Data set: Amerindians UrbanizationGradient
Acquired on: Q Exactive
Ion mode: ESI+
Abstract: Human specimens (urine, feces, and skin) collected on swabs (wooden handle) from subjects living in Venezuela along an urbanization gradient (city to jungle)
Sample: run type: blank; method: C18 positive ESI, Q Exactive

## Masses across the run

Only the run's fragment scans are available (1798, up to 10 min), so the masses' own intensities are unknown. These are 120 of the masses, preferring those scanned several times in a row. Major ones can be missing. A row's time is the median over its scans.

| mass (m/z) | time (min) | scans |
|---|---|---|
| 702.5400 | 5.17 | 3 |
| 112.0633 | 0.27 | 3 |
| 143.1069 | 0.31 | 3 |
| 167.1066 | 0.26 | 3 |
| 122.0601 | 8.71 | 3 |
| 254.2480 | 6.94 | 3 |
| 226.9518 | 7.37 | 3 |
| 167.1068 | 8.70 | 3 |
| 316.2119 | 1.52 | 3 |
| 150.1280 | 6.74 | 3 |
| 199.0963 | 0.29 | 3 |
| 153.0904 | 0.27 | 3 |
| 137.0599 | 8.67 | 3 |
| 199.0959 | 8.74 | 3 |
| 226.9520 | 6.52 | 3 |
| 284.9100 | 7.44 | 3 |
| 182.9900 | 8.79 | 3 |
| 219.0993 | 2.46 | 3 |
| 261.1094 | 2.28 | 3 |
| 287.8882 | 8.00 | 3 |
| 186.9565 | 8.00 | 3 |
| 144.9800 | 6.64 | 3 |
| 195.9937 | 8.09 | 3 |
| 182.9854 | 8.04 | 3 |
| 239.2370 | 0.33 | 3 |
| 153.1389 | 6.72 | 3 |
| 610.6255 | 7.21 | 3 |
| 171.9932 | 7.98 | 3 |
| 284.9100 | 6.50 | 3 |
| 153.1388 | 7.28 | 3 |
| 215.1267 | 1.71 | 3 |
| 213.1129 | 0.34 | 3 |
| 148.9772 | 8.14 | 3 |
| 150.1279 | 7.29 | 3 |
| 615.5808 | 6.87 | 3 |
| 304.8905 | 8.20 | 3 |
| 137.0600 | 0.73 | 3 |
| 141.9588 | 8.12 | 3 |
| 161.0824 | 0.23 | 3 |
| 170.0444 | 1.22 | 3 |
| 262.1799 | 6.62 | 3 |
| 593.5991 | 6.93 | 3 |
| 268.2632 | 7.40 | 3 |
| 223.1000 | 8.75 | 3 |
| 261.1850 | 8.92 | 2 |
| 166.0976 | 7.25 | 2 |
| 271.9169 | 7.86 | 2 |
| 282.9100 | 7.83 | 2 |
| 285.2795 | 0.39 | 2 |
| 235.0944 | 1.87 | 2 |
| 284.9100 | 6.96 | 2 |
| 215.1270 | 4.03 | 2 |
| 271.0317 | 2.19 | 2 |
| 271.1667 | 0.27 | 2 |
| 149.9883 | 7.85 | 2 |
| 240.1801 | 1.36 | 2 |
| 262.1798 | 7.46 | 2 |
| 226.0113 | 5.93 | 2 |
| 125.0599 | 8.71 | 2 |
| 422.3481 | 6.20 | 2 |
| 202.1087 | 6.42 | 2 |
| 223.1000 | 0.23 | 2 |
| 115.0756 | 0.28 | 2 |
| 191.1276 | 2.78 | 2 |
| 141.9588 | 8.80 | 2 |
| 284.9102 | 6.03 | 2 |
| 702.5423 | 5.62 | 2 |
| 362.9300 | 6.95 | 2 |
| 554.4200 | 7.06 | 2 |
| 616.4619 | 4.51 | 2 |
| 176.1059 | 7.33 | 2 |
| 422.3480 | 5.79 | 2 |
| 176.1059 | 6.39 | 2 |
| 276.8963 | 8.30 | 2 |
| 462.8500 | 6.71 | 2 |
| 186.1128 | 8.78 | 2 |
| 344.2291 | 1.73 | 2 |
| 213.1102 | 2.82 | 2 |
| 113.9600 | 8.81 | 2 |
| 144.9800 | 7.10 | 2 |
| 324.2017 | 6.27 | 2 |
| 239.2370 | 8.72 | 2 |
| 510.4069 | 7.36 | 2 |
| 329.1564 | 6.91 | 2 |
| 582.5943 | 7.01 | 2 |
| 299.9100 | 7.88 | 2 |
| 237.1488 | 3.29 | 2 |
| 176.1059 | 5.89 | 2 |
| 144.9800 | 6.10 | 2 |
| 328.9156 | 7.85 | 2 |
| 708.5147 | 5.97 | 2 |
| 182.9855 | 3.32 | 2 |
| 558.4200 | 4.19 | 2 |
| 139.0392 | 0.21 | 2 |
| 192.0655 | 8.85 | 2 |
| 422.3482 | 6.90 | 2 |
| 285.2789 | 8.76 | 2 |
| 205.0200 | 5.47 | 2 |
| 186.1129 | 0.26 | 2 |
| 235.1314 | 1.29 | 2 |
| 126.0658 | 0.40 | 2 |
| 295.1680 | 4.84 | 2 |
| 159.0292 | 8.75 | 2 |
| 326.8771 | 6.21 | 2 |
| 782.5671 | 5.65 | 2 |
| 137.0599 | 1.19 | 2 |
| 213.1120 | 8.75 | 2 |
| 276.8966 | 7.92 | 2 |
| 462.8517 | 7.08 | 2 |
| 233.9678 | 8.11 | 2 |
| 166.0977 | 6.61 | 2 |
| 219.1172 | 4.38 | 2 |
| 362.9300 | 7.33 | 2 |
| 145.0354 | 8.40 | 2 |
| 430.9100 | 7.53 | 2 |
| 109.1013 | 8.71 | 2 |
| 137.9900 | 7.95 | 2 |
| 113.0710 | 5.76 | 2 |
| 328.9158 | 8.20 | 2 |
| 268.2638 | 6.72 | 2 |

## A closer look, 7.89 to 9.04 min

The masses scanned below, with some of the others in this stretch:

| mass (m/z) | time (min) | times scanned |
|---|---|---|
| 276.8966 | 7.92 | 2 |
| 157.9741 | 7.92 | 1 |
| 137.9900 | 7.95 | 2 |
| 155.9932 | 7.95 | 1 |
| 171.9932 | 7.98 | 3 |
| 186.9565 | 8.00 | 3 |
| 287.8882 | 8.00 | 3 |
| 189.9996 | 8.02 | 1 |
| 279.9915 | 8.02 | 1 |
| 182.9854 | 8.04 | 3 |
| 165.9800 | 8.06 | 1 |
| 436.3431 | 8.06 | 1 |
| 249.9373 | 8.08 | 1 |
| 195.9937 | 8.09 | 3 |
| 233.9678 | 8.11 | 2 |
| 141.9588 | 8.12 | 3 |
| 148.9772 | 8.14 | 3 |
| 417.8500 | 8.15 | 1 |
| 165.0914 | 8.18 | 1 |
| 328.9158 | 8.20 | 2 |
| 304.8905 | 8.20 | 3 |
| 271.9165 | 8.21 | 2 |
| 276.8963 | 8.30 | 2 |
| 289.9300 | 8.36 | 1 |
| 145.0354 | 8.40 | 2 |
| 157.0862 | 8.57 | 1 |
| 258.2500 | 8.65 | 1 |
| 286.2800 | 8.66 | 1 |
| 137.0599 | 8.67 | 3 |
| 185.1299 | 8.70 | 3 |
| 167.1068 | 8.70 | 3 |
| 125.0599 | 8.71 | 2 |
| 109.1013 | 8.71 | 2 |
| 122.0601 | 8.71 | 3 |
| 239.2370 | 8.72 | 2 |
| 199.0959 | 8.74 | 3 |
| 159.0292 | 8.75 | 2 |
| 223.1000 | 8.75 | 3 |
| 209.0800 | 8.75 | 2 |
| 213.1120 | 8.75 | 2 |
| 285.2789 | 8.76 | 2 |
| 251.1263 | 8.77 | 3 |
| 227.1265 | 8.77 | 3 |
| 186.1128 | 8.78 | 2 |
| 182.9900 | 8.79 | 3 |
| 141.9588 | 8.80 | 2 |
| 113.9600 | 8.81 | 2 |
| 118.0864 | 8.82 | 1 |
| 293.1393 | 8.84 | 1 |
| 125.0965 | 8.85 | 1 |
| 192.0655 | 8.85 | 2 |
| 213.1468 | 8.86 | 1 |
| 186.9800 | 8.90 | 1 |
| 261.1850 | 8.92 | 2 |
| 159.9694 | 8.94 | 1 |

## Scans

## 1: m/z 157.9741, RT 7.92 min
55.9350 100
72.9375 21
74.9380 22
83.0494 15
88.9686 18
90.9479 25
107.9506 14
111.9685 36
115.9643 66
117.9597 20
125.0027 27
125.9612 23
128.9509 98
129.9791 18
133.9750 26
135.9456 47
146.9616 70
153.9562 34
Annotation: Likely inorganic or metal-containing ion.

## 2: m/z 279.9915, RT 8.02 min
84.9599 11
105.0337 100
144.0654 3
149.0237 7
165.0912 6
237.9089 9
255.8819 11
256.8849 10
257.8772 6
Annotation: Candidate ion formulas, none certain: C13H8Cl2NO2+ 0.10.

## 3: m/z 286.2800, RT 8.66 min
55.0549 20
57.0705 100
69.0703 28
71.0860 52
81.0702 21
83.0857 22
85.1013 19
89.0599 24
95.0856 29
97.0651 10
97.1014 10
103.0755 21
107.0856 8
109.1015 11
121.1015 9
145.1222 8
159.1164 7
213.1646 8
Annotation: Low-mass fragments fit 85.1013 C6H13+, 83.0857 C6H11+, 81.0702 C6H9+, 71.0860 C5H11+, 69.0703 C5H9+, 57.0705 C4H9+, 55.0549 C4H7+.

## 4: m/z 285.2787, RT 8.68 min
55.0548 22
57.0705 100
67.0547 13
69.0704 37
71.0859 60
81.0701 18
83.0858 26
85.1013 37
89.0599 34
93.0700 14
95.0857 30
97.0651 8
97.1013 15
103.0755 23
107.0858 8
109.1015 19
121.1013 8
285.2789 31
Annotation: [M+H]+ of C18H36O2; probably stearic acid, CCCCCCCCCCCCCCCCCC(=O)O or a near isomer. Class: Fatty Acyls.
Annotated peaks: 285.2789 precursor; 121.1013 C9H13+; 109.1015 C8H13+; 107.0858 C8H11+; 103.0755 C5H11O2+; 97.1013 C7H13+; 97.0651 C6H9O+; 95.0857 C7H11+; 93.0700 C7H9+; 85.1013 C6H13+; 83.0858 C6H11+; 81.0701 C6H9+; 71.0859 C5H11+; 69.0704 C5H9+; 67.0547 C5H7+; 57.0705 C4H9+; 55.0548 C4H7+
Ranked candidates for C18H36O2 [M+H]+: stearic acid, CCCCCCCCCCCCCCCCCC(=O)O: 26%; ethyl hexadecanoate, CCCCCCCCCCCCCCCC(=O)OCC: 6%; not listed: 68%

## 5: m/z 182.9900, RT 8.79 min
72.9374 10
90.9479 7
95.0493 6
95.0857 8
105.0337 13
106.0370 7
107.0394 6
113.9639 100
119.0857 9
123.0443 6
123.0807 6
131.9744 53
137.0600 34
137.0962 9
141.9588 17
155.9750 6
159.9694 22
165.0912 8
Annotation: Likely inorganic or metal-containing ion.

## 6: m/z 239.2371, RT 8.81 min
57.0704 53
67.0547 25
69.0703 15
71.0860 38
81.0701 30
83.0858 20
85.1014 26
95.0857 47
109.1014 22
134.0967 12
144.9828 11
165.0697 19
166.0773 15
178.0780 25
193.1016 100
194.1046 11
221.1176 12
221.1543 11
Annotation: Composition C16H31O+; not identified further.
Annotated peaks: 109.1014 C8H13+; 95.0857 C7H11+; 85.1014 C6H13+; 83.0858 C6H11+; 81.0701 C6H9+; 71.0860 C5H11+; 69.0703 C5H9+; 67.0547 C5H7+; 57.0704 C4H9+

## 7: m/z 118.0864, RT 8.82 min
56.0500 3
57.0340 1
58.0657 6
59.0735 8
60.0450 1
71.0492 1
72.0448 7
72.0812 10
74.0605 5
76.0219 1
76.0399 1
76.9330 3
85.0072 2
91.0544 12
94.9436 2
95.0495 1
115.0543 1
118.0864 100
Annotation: Composition C5H12NO2+; not identified further.
Annotated peaks: 118.0864 precursor; 76.0399 C2H6NO2+; 74.0605 C3H8NO+; 72.0812 C4H10N+; 72.0448 C3H6NO+; 71.0492 C4H7O+; 60.0450 C2H6NO+; 58.0657 C3H8N+; 57.0340 C3H5O+; 56.0500 C3H6N+

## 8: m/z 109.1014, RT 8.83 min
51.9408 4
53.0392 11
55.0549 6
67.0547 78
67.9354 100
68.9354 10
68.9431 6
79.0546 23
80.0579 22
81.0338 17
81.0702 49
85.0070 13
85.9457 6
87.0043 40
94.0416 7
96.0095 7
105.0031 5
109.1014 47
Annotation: Composition C8H13+; not identified further.

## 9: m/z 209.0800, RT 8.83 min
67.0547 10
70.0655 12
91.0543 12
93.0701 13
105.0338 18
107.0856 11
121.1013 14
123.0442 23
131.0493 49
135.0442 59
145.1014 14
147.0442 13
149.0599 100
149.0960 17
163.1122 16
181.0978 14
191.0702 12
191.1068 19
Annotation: Neutral losses: H2O to 191.0702, C2H4O2 to 149.0599. Low-mass fragments fit 121.1013 C9H13+, 107.0856 C8H11+, 93.0701 C7H9+, 91.0543 C7H7+, 70.0655 C4H8N+, 67.0547 C5H7+.

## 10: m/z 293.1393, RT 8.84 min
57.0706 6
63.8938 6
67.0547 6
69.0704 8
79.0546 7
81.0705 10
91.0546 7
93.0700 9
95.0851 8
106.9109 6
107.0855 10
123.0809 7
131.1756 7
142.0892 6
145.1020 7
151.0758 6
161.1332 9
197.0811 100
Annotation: Ion formula probably C16H21O5+.
Annotated peaks: 197.0811 C10H13O4+; 161.1332 C12H17+; 151.0758 C9H11O2+; 145.1020 C11H13+; 123.0809 C8H11O+; 107.0855 C8H11+; 95.0851 C7H11+; 93.0700 C7H9+; 91.0546 C7H7+; 81.0705 C6H9+; 79.0546 C6H7+; 69.0704 C5H9+; 67.0547 C5H7+; 57.0706 C4H9+
Ranked candidates for C16H20O5 [M+H]+: (2-oxocyclohexyl) 3,5-dimethoxy-4-methylbenzoate, COc1cc(C(=O)OC2CCCCC2=O)cc(OC)c1C: 34%; not listed: 66%

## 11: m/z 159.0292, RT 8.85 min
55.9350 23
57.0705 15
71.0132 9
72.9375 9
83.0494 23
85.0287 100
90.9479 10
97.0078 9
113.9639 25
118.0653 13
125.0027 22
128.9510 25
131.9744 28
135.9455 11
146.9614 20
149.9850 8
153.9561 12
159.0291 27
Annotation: Ion formula probably C6H7O5+. Possibly formed in the source. Some main peaks are unassigned, so the spectrum may be mixed.

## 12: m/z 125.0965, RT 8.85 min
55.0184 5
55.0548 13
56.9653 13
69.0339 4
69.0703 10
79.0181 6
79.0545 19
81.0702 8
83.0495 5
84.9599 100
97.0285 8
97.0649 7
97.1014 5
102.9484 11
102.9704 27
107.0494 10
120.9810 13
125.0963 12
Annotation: Likely formula C8H12O ([M+H]+, ion C8H13O+). Some main peaks are unassigned, so the spectrum may be mixed.

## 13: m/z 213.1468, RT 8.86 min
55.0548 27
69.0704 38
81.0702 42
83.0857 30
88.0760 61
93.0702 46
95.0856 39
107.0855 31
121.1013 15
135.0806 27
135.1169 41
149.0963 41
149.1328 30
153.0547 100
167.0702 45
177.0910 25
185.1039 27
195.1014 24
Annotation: Ion formula probably C12H21O3+.
Annotated peaks: 149.1328 C11H17+; 149.0963 C10H13O+; 135.1169 C10H15+; 135.0806 C9H11O+; 121.1013 C9H13+; 107.0855 C8H11+; 95.0856 C7H11+; 93.0702 C7H9+; 83.0857 C6H11+; 81.0702 C6H9+; 69.0704 C5H9+; 55.0548 C4H7+

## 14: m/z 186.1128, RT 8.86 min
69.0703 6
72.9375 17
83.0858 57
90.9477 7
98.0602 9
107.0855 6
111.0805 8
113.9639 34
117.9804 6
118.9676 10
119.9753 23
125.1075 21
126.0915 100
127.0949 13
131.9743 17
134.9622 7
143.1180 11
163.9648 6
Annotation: Likely formula C9H15NO3 ([M+H]+, ion C9H16NO3+).
Annotated peaks: 126.0915 C7H12NO+; 111.0805 C7H11O+; 107.0855 C8H11+; 98.0602 C5H8NO+; 83.0858 C6H11+; 69.0703 C5H9+

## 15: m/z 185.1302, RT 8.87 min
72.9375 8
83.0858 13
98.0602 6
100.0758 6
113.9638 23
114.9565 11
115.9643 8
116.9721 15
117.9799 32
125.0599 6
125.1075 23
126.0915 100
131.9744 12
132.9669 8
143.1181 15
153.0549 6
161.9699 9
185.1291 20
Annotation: Likely formula C9H16N2O2 ([M+H]+, ion C9H17N2O2+).
Annotated peaks: 185.1291 precursor; 143.1181 C7H15N2O+; 126.0915 C7H12NO+; 125.1075 C7H13N2+; 125.0599 C7H9O2+; 100.0758 C5H10NO+; 98.0602 C5H8NO+; 83.0858 C6H11+

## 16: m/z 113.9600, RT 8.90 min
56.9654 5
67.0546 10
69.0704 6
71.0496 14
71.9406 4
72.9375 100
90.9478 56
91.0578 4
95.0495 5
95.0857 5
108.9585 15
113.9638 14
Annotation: Likely inorganic or metal-containing ion. A better scan would help confirm this.

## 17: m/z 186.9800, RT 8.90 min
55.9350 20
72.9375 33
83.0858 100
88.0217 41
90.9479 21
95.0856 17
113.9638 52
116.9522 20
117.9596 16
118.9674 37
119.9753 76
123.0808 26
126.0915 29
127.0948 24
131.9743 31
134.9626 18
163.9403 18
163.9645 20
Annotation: Likely inorganic or metal-containing ion. A better scan would help confirm this.

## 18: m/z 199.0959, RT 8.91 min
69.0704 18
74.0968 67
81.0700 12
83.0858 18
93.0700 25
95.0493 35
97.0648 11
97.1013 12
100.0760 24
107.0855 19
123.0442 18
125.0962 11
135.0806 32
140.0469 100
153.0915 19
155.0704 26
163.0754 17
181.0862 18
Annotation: Likely formula C10H14O4 ([M+H]+, ion C10H15O4+).
Annotated peaks: 181.0862 C10H13O3+; 163.0754 C10H11O2+; 155.0704 C8H11O3+; 153.0915 C9H13O2+; 140.0469 C7H8O3+•; 135.0806 C9H11O+; 125.0962 C8H13O+; 123.0442 C7H7O2+; 107.0855 C8H11+; 97.1013 C7H13+; 97.0648 C6H9O+; 95.0493 C6H7O+; 93.0700 C7H9+; 83.0858 C6H11+; 81.0700 C6H9+; 69.0704 C5H9+

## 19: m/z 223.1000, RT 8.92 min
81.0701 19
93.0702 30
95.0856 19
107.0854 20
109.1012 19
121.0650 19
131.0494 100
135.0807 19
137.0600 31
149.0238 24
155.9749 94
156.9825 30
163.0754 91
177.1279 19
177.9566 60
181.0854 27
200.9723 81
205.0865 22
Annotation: Low-mass fragments fit 109.1012 C8H13+, 107.0854 C8H11+, 95.0856 C7H11+, 93.0702 C7H9+, 81.0701 C6H9+.

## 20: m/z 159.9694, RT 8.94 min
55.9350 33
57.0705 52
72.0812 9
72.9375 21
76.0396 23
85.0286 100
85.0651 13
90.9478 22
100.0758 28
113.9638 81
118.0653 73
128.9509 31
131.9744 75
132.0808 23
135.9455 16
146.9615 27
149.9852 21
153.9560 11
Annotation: Reads as iron adduct ion (FeC3H6NO3+).

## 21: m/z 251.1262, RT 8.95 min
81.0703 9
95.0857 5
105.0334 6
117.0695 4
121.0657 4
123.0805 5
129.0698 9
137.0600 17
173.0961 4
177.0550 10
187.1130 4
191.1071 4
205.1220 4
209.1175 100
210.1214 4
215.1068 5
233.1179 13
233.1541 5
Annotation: Reads as magnesium adduct ion (MgC14H17N3+).

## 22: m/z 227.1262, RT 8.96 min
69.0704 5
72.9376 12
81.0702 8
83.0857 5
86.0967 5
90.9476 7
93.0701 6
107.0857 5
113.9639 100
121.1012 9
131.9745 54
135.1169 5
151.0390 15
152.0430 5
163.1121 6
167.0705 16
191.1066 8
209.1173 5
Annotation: Composition C12H19O4+; not identified further. Some main peaks are unassigned, so the spectrum may be mixed.

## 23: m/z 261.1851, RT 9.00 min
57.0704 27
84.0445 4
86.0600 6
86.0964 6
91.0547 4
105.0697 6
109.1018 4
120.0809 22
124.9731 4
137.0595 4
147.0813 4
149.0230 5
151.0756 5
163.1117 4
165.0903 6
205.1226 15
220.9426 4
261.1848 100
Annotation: Neutral losses: C4H8 to 205.1226. Low-mass fragments fit 109.1018 C8H13+, 105.0697 C8H9+, 91.0547 C7H7+, 86.0964 C5H12N+, 57.0704 C4H9+. Possible markers: 86.0964 (leucine or isoleucine immonium).

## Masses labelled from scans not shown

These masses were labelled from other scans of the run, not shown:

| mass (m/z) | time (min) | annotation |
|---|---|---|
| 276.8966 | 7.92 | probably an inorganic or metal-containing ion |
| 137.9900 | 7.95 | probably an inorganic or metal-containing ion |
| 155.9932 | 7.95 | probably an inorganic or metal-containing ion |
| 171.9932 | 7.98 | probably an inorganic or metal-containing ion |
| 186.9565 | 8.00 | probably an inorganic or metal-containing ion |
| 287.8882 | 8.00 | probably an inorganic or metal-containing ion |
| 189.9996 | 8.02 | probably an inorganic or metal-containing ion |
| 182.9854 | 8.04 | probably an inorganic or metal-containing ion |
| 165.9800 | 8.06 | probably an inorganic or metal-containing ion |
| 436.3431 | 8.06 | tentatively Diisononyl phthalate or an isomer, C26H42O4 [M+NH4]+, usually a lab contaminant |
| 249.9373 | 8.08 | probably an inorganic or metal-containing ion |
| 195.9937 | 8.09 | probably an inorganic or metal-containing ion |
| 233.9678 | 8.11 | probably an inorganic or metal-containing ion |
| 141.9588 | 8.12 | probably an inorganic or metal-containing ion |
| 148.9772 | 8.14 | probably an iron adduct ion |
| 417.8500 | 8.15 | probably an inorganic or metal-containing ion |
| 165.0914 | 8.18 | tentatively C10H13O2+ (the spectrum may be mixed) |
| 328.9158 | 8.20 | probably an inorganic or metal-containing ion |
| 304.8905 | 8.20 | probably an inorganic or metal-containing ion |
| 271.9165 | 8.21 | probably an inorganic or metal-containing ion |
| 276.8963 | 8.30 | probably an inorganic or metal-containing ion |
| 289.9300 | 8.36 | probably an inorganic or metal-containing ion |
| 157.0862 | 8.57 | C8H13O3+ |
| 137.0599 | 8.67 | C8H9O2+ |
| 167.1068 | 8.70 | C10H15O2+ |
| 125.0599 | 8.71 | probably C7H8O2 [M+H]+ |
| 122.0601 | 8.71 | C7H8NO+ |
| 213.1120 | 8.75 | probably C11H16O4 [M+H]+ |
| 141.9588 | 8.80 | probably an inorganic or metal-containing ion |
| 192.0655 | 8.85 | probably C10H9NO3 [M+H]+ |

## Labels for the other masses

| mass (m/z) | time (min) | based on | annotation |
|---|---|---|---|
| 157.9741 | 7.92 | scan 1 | probably an inorganic or metal-containing ion |
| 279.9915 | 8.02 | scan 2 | unknown |
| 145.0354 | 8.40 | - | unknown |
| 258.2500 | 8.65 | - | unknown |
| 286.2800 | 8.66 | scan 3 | unknown |
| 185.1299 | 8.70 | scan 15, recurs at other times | probably C9H16N2O2 [M+H]+ (perhaps background, or a peak's tail) |
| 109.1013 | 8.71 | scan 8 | probably C8H13+ |
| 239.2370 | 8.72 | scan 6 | C16H31O+ |
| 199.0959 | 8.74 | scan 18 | probably C10H14O4 [M+H]+ |
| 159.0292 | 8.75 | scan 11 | tentatively C6H7O5+ (the spectrum may be mixed) |
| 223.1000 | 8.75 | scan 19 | unknown |
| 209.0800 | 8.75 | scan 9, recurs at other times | unknown (perhaps background, or a peak's tail) |
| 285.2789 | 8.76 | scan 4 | likely stearic acid or an isomer, C18H36O2 [M+H]+ |
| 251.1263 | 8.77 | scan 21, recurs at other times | probably a magnesium adduct ion (perhaps background, or a peak's tail) |
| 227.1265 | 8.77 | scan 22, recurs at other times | probably C12H19O4+ (the spectrum may be mixed) (perhaps background, or a peak's tail) |
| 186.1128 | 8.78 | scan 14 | probably C9H15NO3 [M+H]+ |
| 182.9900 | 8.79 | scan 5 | probably an inorganic or metal-containing ion |
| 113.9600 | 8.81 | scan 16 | probably an inorganic or metal-containing ion |
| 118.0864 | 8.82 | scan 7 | C5H12NO2+ |
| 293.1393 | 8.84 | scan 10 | tentatively C16H21O5+ |
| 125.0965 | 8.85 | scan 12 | probably C8H12O [M+H]+ (the spectrum may be mixed) |
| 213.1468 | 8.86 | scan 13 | tentatively C12H21O3+ |
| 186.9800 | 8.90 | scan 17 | probably an inorganic or metal-containing ion |
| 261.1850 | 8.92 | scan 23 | unknown |
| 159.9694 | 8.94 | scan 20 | probably an iron adduct ion |